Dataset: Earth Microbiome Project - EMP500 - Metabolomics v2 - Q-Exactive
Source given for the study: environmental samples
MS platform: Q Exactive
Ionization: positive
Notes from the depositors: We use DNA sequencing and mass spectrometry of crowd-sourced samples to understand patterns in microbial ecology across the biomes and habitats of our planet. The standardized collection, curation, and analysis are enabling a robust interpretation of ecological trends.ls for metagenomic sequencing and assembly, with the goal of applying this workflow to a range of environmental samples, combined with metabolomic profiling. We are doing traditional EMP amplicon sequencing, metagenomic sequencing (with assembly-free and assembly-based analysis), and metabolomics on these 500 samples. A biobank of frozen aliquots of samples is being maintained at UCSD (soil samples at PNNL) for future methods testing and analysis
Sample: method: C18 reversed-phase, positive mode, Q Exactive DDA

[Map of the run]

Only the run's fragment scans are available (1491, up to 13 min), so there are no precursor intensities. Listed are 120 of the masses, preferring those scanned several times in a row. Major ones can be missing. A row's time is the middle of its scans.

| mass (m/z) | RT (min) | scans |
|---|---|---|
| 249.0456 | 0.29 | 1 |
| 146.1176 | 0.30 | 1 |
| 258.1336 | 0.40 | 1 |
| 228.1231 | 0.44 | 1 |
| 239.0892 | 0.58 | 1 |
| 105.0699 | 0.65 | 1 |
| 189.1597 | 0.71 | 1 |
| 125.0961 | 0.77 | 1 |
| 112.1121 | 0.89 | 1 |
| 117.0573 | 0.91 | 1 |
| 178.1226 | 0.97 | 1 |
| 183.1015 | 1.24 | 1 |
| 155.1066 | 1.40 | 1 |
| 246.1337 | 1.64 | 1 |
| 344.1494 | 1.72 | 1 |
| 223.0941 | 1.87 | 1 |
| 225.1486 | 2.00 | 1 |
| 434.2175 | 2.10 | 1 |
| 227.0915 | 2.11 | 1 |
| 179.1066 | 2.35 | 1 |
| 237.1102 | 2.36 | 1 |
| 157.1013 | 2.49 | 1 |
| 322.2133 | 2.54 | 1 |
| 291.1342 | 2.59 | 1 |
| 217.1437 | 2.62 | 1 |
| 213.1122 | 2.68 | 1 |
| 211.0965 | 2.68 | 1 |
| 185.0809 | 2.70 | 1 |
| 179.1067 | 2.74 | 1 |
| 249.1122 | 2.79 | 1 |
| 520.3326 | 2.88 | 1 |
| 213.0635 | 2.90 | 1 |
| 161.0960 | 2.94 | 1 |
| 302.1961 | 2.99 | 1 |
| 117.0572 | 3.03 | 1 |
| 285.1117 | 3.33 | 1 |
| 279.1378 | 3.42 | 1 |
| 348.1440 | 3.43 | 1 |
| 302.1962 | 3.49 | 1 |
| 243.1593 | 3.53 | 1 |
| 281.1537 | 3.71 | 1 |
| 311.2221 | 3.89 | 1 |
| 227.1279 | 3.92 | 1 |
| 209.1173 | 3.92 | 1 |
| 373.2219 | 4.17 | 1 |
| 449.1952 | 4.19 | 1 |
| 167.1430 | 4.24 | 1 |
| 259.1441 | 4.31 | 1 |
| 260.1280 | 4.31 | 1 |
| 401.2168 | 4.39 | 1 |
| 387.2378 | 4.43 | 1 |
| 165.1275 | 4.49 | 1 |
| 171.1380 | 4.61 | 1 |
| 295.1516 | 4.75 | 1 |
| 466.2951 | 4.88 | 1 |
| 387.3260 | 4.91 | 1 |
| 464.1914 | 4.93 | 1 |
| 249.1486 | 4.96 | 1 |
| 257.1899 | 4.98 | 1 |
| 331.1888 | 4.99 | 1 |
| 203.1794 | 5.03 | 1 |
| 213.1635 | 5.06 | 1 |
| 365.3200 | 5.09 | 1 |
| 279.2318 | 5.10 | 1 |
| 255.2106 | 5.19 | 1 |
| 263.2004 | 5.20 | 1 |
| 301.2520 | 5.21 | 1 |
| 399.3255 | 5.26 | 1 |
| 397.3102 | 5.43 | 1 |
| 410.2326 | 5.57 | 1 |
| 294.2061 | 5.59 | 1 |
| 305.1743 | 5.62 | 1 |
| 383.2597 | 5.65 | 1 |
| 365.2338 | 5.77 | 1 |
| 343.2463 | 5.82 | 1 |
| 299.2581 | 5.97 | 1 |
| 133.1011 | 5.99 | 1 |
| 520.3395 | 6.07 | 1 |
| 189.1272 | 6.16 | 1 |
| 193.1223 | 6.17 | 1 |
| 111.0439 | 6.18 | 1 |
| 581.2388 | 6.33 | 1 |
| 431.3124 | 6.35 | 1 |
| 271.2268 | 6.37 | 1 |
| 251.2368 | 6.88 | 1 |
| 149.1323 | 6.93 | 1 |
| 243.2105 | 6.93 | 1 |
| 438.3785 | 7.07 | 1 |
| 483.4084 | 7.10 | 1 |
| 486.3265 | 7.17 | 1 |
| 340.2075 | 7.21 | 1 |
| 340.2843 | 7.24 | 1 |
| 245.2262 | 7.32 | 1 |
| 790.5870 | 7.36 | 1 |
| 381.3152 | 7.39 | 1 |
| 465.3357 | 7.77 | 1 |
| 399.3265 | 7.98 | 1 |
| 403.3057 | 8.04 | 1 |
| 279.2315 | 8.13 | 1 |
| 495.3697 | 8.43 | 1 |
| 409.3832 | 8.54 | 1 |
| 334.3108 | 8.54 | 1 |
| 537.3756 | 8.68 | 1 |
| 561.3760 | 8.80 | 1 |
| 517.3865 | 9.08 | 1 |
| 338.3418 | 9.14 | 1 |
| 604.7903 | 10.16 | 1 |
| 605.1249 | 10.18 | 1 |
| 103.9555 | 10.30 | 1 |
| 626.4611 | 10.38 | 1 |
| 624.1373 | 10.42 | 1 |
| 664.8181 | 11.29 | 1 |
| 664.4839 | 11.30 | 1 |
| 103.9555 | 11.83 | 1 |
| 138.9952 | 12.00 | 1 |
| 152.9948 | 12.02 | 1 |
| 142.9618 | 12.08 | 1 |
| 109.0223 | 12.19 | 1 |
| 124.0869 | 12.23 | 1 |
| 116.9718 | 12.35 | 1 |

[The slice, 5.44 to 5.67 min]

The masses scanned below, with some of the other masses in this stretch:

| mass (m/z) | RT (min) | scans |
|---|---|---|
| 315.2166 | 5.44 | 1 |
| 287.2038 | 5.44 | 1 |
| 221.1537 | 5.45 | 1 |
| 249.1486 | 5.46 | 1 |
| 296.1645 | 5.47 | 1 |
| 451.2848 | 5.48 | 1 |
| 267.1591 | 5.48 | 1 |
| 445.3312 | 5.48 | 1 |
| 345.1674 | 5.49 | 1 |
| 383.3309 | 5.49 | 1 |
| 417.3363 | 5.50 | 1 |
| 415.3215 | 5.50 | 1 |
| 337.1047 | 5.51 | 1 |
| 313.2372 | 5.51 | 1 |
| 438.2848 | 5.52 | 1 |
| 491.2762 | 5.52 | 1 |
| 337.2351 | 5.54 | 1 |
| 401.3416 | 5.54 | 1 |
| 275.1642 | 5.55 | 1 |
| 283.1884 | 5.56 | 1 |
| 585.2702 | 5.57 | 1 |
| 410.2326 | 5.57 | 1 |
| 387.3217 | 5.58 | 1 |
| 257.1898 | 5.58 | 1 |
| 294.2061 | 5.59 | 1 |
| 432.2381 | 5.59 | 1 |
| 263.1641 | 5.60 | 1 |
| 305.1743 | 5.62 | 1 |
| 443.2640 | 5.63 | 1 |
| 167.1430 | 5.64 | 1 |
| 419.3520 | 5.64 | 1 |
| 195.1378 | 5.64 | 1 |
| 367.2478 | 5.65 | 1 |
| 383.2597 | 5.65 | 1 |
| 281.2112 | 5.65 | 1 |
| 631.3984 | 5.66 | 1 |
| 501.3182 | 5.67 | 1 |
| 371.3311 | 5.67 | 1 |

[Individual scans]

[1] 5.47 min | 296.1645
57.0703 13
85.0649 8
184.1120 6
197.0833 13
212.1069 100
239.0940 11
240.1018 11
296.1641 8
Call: Ion formula C19H22NO2+; adduct and structure open.
Peak assignments:
  m/z 57.0703 C4H9+
  m/z 85.0649 C5H9O+
  m/z 184.1120 C13H14N+
  m/z 197.0833 C13H11NO+•
  m/z 212.1069 C14H14NO+ (loss of C5H8O)
  m/z 239.0940 C15H13NO2+•
  m/z 240.1018 C15H14NO2+ (loss of C4H8)
  m/z 296.1641 precursor

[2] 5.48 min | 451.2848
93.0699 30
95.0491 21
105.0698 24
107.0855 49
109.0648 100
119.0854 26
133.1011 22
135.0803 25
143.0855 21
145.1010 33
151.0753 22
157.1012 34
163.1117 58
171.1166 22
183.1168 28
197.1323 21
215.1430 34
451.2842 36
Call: Tentative composition C29H39O4+.
Peak assignments:
  m/z 93.0699 C7H9+
  m/z 95.0491 C6H7O+
  m/z 105.0698 C8H9+
  m/z 107.0855 C8H11+
  m/z 109.0648 C7H9O+
  m/z 119.0854 C9H11+
  m/z 133.1011 C10H13+
  m/z 135.0803 C9H11O+
  m/z 143.0855 C11H11+
  m/z 145.1010 C11H13+
  m/z 151.0753 C9H11O2+
  m/z 157.1012 C12H13+
  m/z 163.1117 C11H15O+
  m/z 171.1166 C13H15+
  m/z 183.1168 C14H15+
  m/z 197.1323 C15H17+
  m/z 215.1430 C15H19O+
  m/z 451.2842 precursor

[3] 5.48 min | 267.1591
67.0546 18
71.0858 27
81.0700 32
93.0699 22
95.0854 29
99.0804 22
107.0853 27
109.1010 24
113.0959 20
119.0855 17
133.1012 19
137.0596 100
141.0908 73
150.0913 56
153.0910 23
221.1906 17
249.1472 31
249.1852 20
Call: By mass alone: 153.0910 C9H13O2+, 141.0908 C8H13O2+, 137.0596 C8H9O2+, 133.1012 C10H13+, 119.0855 C9H11+, 113.0959 C7H13O+, 109.1010 C8H13+, 107.0853 C8H11+, 99.0804 C6H11O+, 95.0854 C7H11+, 93.0699 C7H9+, 81.0700 C6H9+, 71.0858 C5H11+, 67.0546 C5H7+. No confident formula. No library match.

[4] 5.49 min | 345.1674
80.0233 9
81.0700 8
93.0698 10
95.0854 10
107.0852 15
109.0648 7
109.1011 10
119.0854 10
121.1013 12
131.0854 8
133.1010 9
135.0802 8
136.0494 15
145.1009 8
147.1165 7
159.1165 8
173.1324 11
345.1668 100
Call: Tentative composition C18H26NaO5+.
Peak assignments:
  m/z 81.0700 C6H9+
  m/z 93.0698 C7H9+
  m/z 95.0854 C7H11+
  m/z 107.0852 C8H11+
  m/z 109.0648 C7H9O+
  m/z 109.1011 C8H13+
  m/z 119.0854 C9H11+
  m/z 131.0854 C10H11+
  m/z 133.1010 C10H13+
  m/z 135.0802 C9H11O+
  m/z 145.1009 C11H13+
  m/z 147.1165 C11H15+
  m/z 159.1165 C12H15+
  m/z 173.1324 C13H17+
  m/z 345.1668 precursor

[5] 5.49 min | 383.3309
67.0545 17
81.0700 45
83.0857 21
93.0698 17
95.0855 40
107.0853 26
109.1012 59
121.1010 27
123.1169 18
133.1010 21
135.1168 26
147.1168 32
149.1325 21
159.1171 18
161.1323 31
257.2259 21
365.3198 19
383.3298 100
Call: Ion formula C27H43O+; adduct and structure open.
Peak assignments:
  m/z 67.0545 C5H7+
  m/z 81.0700 C6H9+
  m/z 83.0857 C6H11+
  m/z 93.0698 C7H9+
  m/z 95.0855 C7H11+
  m/z 107.0853 C8H11+
  m/z 109.1012 C8H13+
  m/z 123.1169 C9H15+
  m/z 133.1010 C10H13+
  m/z 135.1168 C10H15+
  m/z 147.1168 C11H15+
  m/z 149.1325 C11H17+
  m/z 159.1171 C12H15+
  m/z 161.1323 C12H17+
  m/z 257.2259 C19H29+
  m/z 365.3198 C27H41+ (loss of H2O)
  m/z 383.3298 precursor

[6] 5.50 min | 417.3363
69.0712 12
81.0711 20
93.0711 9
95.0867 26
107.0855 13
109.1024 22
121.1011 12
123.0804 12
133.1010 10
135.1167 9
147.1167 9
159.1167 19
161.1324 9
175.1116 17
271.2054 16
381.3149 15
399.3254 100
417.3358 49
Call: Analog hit: cholestan-6-oxo-3,5-diol (LMST01010126) | CC(C)CCCC(C)C1CCC2C3CC(=O)C4(O)CC(O)CCC4(C)C3CCC12C | [M+H-H2O]+ | delta +15.9949 | +O. Ion formula C27H45O3+. Probably an extra oxygen (hydroxylated or oxidized form); the site is not known. The formula is firmer than the structure.
Peak assignments:
  m/z 107.0855 C8H11+
  m/z 123.0804 C8H11O+
  m/z 133.1010 C10H13+
  m/z 135.1167 C10H15+
  m/z 147.1167 C11H15+
  m/z 159.1167 C12H15+
  m/z 161.1324 C12H17+
  m/z 175.1116 C12H15O+
  m/z 381.3149 C27H41O+ (loss of 2 H2O)
  m/z 399.3254 C27H43O2+ (loss of H2O)
  m/z 417.3358 precursor

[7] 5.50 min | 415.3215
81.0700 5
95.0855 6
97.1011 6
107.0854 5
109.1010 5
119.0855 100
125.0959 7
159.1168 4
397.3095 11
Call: Ion formula C27H43O3+; adduct and structure open.
Peak assignments:
  m/z 81.0700 C6H9+
  m/z 95.0855 C7H11+
  m/z 97.1011 C7H13+
  m/z 107.0854 C8H11+
  m/z 109.1010 C8H13+
  m/z 119.0855 C9H11+
  m/z 125.0959 C8H13O+
  m/z 159.1168 C12H15+
  m/z 397.3095 C27H41O2+ (loss of H2O)

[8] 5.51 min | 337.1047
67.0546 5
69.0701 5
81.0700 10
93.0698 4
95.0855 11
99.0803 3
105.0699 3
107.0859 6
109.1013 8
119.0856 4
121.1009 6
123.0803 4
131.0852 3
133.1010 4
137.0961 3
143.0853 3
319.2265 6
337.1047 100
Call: Likely formula C18H18O5 ([M+Na]+, ion C18H18NaO5+).
Peak assignments:
  m/z 67.0546 C5H7+
  m/z 69.0701 C5H9+
  m/z 81.0700 C6H9+
  m/z 93.0698 C7H9+
  m/z 95.0855 C7H11+
  m/z 99.0803 C6H11O+
  m/z 105.0699 C8H9+
  m/z 107.0859 C8H11+
  m/z 109.1013 C8H13+
  m/z 119.0856 C9H11+
  m/z 123.0803 C8H11O+
  m/z 131.0852 C10H11+
  m/z 133.1010 C10H13+
  m/z 137.0961 C9H13O+
  m/z 143.0853 C11H11+
  m/z 337.1047 precursor

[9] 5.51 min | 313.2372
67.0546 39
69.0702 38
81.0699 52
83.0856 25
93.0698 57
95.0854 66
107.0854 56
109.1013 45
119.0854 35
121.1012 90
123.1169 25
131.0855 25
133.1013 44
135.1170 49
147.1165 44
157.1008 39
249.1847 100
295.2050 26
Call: Likely formula C18H32O4 ([M+H]+, ion C18H33O4+).
Possible structures for C18H32O4 [M+H]+ (probability):
  dimethyl (E)-hexadec-7-enedioate, COC(=O)CCCCCC=CCCCCCCCC(=O)OC 18%
  not listed 82%
Peak assignments:
  m/z 67.0546 C5H7+
  m/z 69.0702 C5H9+
  m/z 81.0699 C6H9+
  m/z 83.0856 C6H11+
  m/z 93.0698 C7H9+
  m/z 95.0854 C7H11+
  m/z 107.0854 C8H11+
  m/z 109.1013 C8H13+
  m/z 119.0854 C9H11+
  m/z 123.1169 C9H15+
  m/z 131.0855 C10H11+
  m/z 133.1013 C10H13+
  m/z 135.1170 C10H15+
  m/z 147.1165 C11H15+
  m/z 157.1008 C12H13+
  m/z 249.1847 C16H25O2+

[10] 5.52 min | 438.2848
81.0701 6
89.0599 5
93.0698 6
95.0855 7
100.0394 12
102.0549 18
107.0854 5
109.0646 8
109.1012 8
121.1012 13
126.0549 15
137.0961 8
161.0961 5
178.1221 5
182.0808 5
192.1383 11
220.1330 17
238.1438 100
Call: Tentative composition C24H40NO6+.
Peak assignments:
  m/z 81.0701 C6H9+
  m/z 93.0698 C7H9+
  m/z 95.0855 C7H11+
  m/z 100.0394 C4H6NO2+
  m/z 102.0549 C4H8NO2+
  m/z 107.0854 C8H11+
  m/z 109.0646 C7H9O+
  m/z 109.1012 C8H13+
  m/z 126.0549 C6H8NO2+
  m/z 137.0961 C9H13O+
  m/z 161.0961 C11H13O+
  m/z 178.1221 C11H16NO+
  m/z 182.0808 C9H12NO3+
  m/z 192.1383 C12H18NO+
  m/z 220.1330 C13H18NO2+
  m/z 238.1438 C13H20NO3+

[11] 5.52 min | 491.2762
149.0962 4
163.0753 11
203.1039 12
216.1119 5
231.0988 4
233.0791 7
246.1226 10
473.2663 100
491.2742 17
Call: Losses from the precursor: H2O to 473.2663. Formula candidates: C29H40NaO5+ 0.15. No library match.

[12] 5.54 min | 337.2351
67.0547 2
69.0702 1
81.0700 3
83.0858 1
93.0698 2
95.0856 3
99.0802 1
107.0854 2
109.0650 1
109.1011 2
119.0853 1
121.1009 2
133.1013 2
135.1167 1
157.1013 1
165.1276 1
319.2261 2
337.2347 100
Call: Tentative composition C18H34NaO4+. Another ion of the same compound would help confirm this.
Peak assignments:
  m/z 67.0547 C5H7+
  m/z 69.0702 C5H9+
  m/z 81.0700 C6H9+
  m/z 83.0858 C6H11+
  m/z 93.0698 C7H9+
  m/z 95.0856 C7H11+
  m/z 99.0802 C6H11O+
  m/z 107.0854 C8H11+
  m/z 109.0650 C7H9O+
  m/z 109.1011 C8H13+
  m/z 119.0853 C9H11+
  m/z 133.1013 C10H13+
  m/z 135.1167 C10H15+
  m/z 157.1013 C12H13+
  m/z 165.1276 C11H17O+
  m/z 337.2347 precursor

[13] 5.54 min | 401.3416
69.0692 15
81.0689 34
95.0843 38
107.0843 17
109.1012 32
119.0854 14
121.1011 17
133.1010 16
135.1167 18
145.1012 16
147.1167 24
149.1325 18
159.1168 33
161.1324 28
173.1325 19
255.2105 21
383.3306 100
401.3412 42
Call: Likely 5beta-cholestane-3alpha,7alpha,12alpha,26-tetrol, CC(CO)CCCC(C)C1CCC2C3C(O)CC4CC(O)CCC4(C)C3CC(O)C12C or a close isomer (C27H48O4, [M+H-2H2O]+). Class: Steroids and steroid derivatives.
Possible structures for C27H48O4 [M+H-2H2O]+ (probability):
  5beta-cholestane-3alpha,7alpha,12alpha,26-tetrol, CC(CO)CCCC(C)C1CCC2C3C(O)CC4CC(O)CCC4(C)C3CC(O)C12C 25%
  not listed 75%
Peak assignments:
  m/z 69.0692 C5H9+
  m/z 81.0689 C6H9+
  m/z 109.1012 C8H13+
  m/z 119.0854 C9H11+
  m/z 133.1010 C10H13+
  m/z 135.1167 C10H15+
  m/z 145.1012 C11H13+
  m/z 147.1167 C11H15+
  m/z 149.1325 C11H17+
  m/z 159.1168 C12H15+
  m/z 161.1324 C12H17+
  m/z 173.1325 C13H17+
  m/z 255.2105 C19H27+
  m/z 383.3306 C27H43O+ (loss of H2O)
  m/z 401.3412 precursor

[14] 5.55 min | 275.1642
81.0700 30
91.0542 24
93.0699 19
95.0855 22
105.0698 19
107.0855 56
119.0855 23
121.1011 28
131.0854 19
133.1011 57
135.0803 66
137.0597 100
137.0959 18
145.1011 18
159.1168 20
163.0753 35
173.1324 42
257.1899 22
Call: Ion formula C17H23O3+; adduct and structure open.
Peak assignments:
  m/z 81.0700 C6H9+
  m/z 91.0542 C7H7+
  m/z 93.0699 C7H9+
  m/z 95.0855 C7H11+
  m/z 105.0698 C8H9+
  m/z 107.0855 C8H11+
  m/z 119.0855 C9H11+
  m/z 131.0854 C10H11+
  m/z 133.1011 C10H13+
  m/z 135.0803 C9H11O+
  m/z 137.0597 C8H9O2+
  m/z 137.0959 C9H13O+
  m/z 145.1011 C11H13+
  m/z 159.1168 C12H15+
  m/z 163.0753 C10H11O2+
  m/z 173.1324 C13H17+

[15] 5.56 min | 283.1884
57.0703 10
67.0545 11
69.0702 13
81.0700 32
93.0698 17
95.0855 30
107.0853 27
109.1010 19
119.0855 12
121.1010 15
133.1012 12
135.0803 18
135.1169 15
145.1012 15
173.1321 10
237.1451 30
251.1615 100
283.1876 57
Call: Losses from the precursor: CH4O to 251.1615. By mass alone: 135.0803 C9H11O+, 109.1010 C8H13+, 107.0853 C8H11+, 95.0855 C7H11+, 93.0698 C7H9+, 81.0700 C6H9+, 69.0702 C5H9+, 67.0545 C5H7+, 57.0703 C4H9+. No confident formula. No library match.

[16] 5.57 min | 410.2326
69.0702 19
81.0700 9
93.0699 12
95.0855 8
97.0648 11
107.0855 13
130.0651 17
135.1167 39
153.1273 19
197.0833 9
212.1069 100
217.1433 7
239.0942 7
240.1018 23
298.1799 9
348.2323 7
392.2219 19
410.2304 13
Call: Ion formula C25H32NO4+; adduct and structure open.
Peak assignments:
  m/z 69.0702 C5H9+
  m/z 81.0700 C6H9+
  m/z 93.0699 C7H9+
  m/z 95.0855 C7H11+
  m/z 97.0648 C6H9O+
  m/z 107.0855 C8H11+
  m/z 130.0651 C9H8N+
  m/z 135.1167 C10H15+
  m/z 153.1273 C10H17O+
  m/z 212.1069 C14H14NO+
  m/z 217.1433 C11H21O4+
  m/z 240.1018 C15H14NO2+
  m/z 298.1799 C19H24NO2+
  m/z 348.2323 C24H30NO+ (loss of CH2O3)
  m/z 392.2219 C25H30NO3+ (loss of H2O)
  m/z 410.2304 precursor

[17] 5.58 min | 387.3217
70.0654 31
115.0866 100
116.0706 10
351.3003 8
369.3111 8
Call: Tentatively 3-hydroxyhexadecanoyl ornithine, CCCCCCCCCCCCCC(O)CC(=O)NC(CCCN)C(=O)O or a related isomer (C21H42N2O4, [M+H]+). Class: Carboxylic acids and derivatives.
Peak assignments:
  m/z 70.0654 C4H8N+
  m/z 115.0866 C5H11N2O+
  m/z 116.0706 C5H10NO2+
  m/z 351.3003 C21H39N2O2+ (loss of 2 H2O)
  m/z 369.3111 C21H41N2O3+ (loss of H2O)

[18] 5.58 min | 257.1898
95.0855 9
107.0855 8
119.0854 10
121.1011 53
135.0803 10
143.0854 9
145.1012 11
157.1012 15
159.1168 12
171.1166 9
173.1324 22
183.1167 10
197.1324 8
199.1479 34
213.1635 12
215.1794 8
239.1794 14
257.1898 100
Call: Ion formula C18H25O+; adduct and structure open.
Peak assignments:
  m/z 95.0855 C7H11+
  m/z 107.0855 C8H11+
  m/z 119.0854 C9H11+
  m/z 135.0803 C9H11O+
  m/z 143.0854 C11H11+
  m/z 145.1012 C11H13+
  m/z 157.1012 C12H13+
  m/z 159.1168 C12H15+ (loss of C6H10O)
  m/z 171.1166 C13H15+ (loss of C5H10O)
  m/z 173.1324 C13H17+ (loss of C5H8O)
  m/z 183.1167 C14H15+ (loss of C4H10O)
  m/z 197.1324 C15H17+ (loss of C3H8O)
  m/z 199.1479 C15H19+ (loss of C3H6O)
  m/z 213.1635 C16H21+ (loss of C2H4O)
  m/z 215.1794 C16H23+ (loss of C2H2O)
  m/z 239.1794 C18H23+ (loss of H2O)
  m/z 257.1898 precursor

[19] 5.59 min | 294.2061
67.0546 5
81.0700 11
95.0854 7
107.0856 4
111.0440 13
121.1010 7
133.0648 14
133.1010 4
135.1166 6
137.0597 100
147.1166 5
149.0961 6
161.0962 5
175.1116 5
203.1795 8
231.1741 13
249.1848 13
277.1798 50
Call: Ion formula C17H28NO3+; adduct and structure open.
Peak assignments:
  m/z 67.0546 C5H7+
  m/z 81.0700 C6H9+
  m/z 95.0854 C7H11+
  m/z 107.0856 C8H11+
  m/z 111.0440 C6H7O2+
  m/z 133.0648 C9H9O+
  m/z 133.1010 C10H13+
  m/z 135.1166 C10H15+
  m/z 137.0597 C8H9O2+
  m/z 147.1166 C11H15+
  m/z 149.0961 C10H13O+
  m/z 161.0962 C11H13O+
  m/z 175.1116 C12H15O+
  m/z 203.1795 C15H23+ (loss of C2H5NO3)
  m/z 231.1741 C16H23O+ (loss of CH5NO2)
  m/z 249.1848 C16H25O2+ (loss of CH3NO)
  m/z 277.1798 C17H25O3+ (loss of NH3)

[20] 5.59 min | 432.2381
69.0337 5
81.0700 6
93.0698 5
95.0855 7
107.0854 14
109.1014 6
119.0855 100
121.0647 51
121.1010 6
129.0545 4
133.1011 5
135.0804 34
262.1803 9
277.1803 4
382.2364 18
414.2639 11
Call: Tentative composition C24H34NO6+.
Peak assignments:
  m/z 69.0337 C4H5O+
  m/z 81.0700 C6H9+
  m/z 93.0698 C7H9+
  m/z 95.0855 C7H11+
  m/z 107.0854 C8H11+
  m/z 109.1014 C8H13+
  m/z 119.0855 C9H11+
  m/z 121.0647 C8H9O+
  m/z 129.0545 C6H9O3+
  m/z 133.1011 C10H13+
  m/z 135.0804 C9H11O+
  m/z 262.1803 C16H24NO2+
  m/z 277.1803 C17H25O3+

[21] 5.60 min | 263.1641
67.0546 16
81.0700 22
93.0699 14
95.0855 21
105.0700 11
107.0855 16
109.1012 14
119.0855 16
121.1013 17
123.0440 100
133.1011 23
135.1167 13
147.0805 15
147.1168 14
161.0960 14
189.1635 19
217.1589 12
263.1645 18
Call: Ion formula C16H23O3+; adduct and structure open. Possibly formed in the source.
Peak assignments:
  m/z 67.0546 C5H7+
  m/z 81.0700 C6H9+
  m/z 93.0699 C7H9+
  m/z 95.0855 C7H11+
  m/z 105.0700 C8H9+
  m/z 107.0855 C8H11+
  m/z 109.1012 C8H13+
  m/z 119.0855 C9H11+
  m/z 123.0440 C7H7O2+
  m/z 133.1011 C10H13+
  m/z 135.1167 C10H15+
  m/z 147.0805 C10H11O+
  m/z 147.1168 C11H15+
  m/z 161.0960 C11H13O+
  m/z 189.1635 C14H21+ (loss of C2H2O3)
  m/z 217.1589 C15H21O+ (loss of CH2O2)
  m/z 263.1645 precursor

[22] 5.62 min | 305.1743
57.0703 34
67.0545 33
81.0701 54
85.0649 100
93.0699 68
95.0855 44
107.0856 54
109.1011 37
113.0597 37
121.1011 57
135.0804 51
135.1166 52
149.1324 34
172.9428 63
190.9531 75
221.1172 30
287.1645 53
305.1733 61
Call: Tentative composition C18H25O4+. A better scan would help confirm this.
Peak assignments:
  m/z 57.0703 C4H9+
  m/z 67.0545 C5H7+
  m/z 81.0701 C6H9+
  m/z 85.0649 C5H9O+
  m/z 93.0699 C7H9+
  m/z 95.0855 C7H11+
  m/z 107.0856 C8H11+
  m/z 109.1011 C8H13+
  m/z 113.0597 C6H9O2+
  m/z 135.0804 C9H11O+
  m/z 135.1166 C10H15+
  m/z 149.1324 C11H17+
  m/z 221.1172 C13H17O3+ (loss of C5H8O)
  m/z 287.1645 C18H23O3+ (loss of H2O)
  m/z 305.1733 precursor

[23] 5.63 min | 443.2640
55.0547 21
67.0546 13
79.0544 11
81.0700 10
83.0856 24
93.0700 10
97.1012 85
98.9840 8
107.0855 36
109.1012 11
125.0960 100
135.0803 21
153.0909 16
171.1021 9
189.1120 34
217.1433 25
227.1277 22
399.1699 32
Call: Tentative composition C23H39O8+.
Peak assignments:
  m/z 55.0547 C4H7+
  m/z 67.0546 C5H7+
  m/z 79.0544 C6H7+
  m/z 81.0700 C6H9+
  m/z 83.0856 C6H11+
  m/z 93.0700 C7H9+
  m/z 97.1012 C7H13+
  m/z 107.0855 C8H11+
  m/z 109.1012 C8H13+
  m/z 125.0960 C8H13O+
  m/z 135.0803 C9H11O+
  m/z 153.0909 C9H13O2+
  m/z 171.1021 C9H15O3+
  m/z 189.1120 C9H17O4+
  m/z 217.1433 C11H21O4+
  m/z 227.1277 C12H19O4+

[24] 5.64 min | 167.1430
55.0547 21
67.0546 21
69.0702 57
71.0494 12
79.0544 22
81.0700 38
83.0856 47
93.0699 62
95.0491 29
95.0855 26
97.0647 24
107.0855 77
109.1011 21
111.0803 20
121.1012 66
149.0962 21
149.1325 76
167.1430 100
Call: Ion formula C11H19O+; adduct and structure open.
Peak assignments:
  m/z 55.0547 C4H7+
  m/z 67.0546 C5H7+
  m/z 69.0702 C5H9+ (loss of C6H10O)
  m/z 71.0494 C4H7O+ (loss of C7H12)
  m/z 79.0544 C6H7+ (loss of C5H12O)
  m/z 81.0700 C6H9+ (loss of C5H10O)
  m/z 83.0856 C6H11+ (loss of C5H8O)
  m/z 93.0699 C7H9+ (loss of C4H10O)
  m/z 95.0491 C6H7O+ (loss of C5H12)
  m/z 95.0855 C7H11+ (loss of C4H8O)
  m/z 97.0647 C6H9O+ (loss of C5H10)
  m/z 107.0855 C8H11+ (loss of C3H8O)
  m/z 109.1011 C8H13+ (loss of C3H6O)
  m/z 111.0803 C7H11O+ (loss of C4H8)
  m/z 149.1325 C11H17+ (loss of H2O)
  m/z 167.1430 precursor

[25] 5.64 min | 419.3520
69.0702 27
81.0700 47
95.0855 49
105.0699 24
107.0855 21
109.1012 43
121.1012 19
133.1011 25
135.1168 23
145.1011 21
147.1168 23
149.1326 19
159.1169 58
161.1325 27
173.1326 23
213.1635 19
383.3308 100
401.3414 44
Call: Ion formula C27H47O3+; adduct and structure open.
Peak assignments:
  m/z 69.0702 C5H9+
  m/z 81.0700 C6H9+
  m/z 95.0855 C7H11+
  m/z 105.0699 C8H9+
  m/z 107.0855 C8H11+
  m/z 109.1012 C8H13+
  m/z 133.1011 C10H13+
  m/z 135.1168 C10H15+
  m/z 145.1011 C11H13+
  m/z 147.1168 C11H15+
  m/z 149.1326 C11H17+
  m/z 159.1169 C12H15+
  m/z 161.1325 C12H17+
  m/z 173.1326 C13H17+
  m/z 213.1635 C16H21+
  m/z 383.3308 C27H43O+ (loss of 2 H2O)
  m/z 401.3414 C27H45O2+ (loss of H2O)

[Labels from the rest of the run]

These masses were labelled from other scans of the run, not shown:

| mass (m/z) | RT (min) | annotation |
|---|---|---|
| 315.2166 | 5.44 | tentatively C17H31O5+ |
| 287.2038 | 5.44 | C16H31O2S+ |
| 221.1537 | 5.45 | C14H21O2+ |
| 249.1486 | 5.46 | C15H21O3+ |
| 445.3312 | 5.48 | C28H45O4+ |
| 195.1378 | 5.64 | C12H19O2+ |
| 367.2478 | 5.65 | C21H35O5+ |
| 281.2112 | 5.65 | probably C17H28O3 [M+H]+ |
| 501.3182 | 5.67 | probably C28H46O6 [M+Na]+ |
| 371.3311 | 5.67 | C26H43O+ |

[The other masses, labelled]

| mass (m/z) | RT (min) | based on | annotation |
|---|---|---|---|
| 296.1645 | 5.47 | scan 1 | C19H22NO2+ |
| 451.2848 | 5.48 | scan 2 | tentatively C29H39O4+ |
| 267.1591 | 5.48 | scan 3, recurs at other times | unknown (perhaps background, or a peak's tail) |
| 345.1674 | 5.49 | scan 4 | tentatively C18H26NaO5+ |
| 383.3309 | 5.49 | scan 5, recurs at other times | C27H43O+ (perhaps background, or a peak's tail) |
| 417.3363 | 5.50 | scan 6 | C27H45O3+ |
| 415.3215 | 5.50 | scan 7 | C27H43O3+ |
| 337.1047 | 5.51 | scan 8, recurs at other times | probably C18H18O5 [M+Na]+ (perhaps background, or a peak's tail) |
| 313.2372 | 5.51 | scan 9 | probably C18H32O4 [M+H]+ |
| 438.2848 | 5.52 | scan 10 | tentatively C24H40NO6+ |
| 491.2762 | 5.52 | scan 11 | unknown |
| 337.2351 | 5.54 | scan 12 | tentatively C18H34NaO4+ |
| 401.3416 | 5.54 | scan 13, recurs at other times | likely 5beta-cholestane-3alpha,7alpha,12alpha,26-tetrol or an isomer, C27H48O4 [M+H-2H2O]+ (perhaps background, or a peak's tail) |
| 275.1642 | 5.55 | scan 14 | C17H23O3+ |
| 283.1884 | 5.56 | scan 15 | unknown |
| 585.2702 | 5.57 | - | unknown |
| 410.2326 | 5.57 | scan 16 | C25H32NO4+ |
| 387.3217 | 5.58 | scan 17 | tentatively 3-hydroxyhexadecanoyl ornithine or an isomer, C21H42N2O4 [M+H]+ |
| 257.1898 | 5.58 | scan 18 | C18H25O+ |
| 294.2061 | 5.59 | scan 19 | C17H28NO3+ |
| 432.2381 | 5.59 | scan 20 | tentatively C24H34NO6+ |
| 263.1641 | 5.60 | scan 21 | C16H23O3+ |
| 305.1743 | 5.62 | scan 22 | tentatively C18H25O4+ |
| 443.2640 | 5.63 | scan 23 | tentatively C23H39O8+ |
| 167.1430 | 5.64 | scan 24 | C11H19O+ |
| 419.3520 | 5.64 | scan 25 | C27H47O3+ |
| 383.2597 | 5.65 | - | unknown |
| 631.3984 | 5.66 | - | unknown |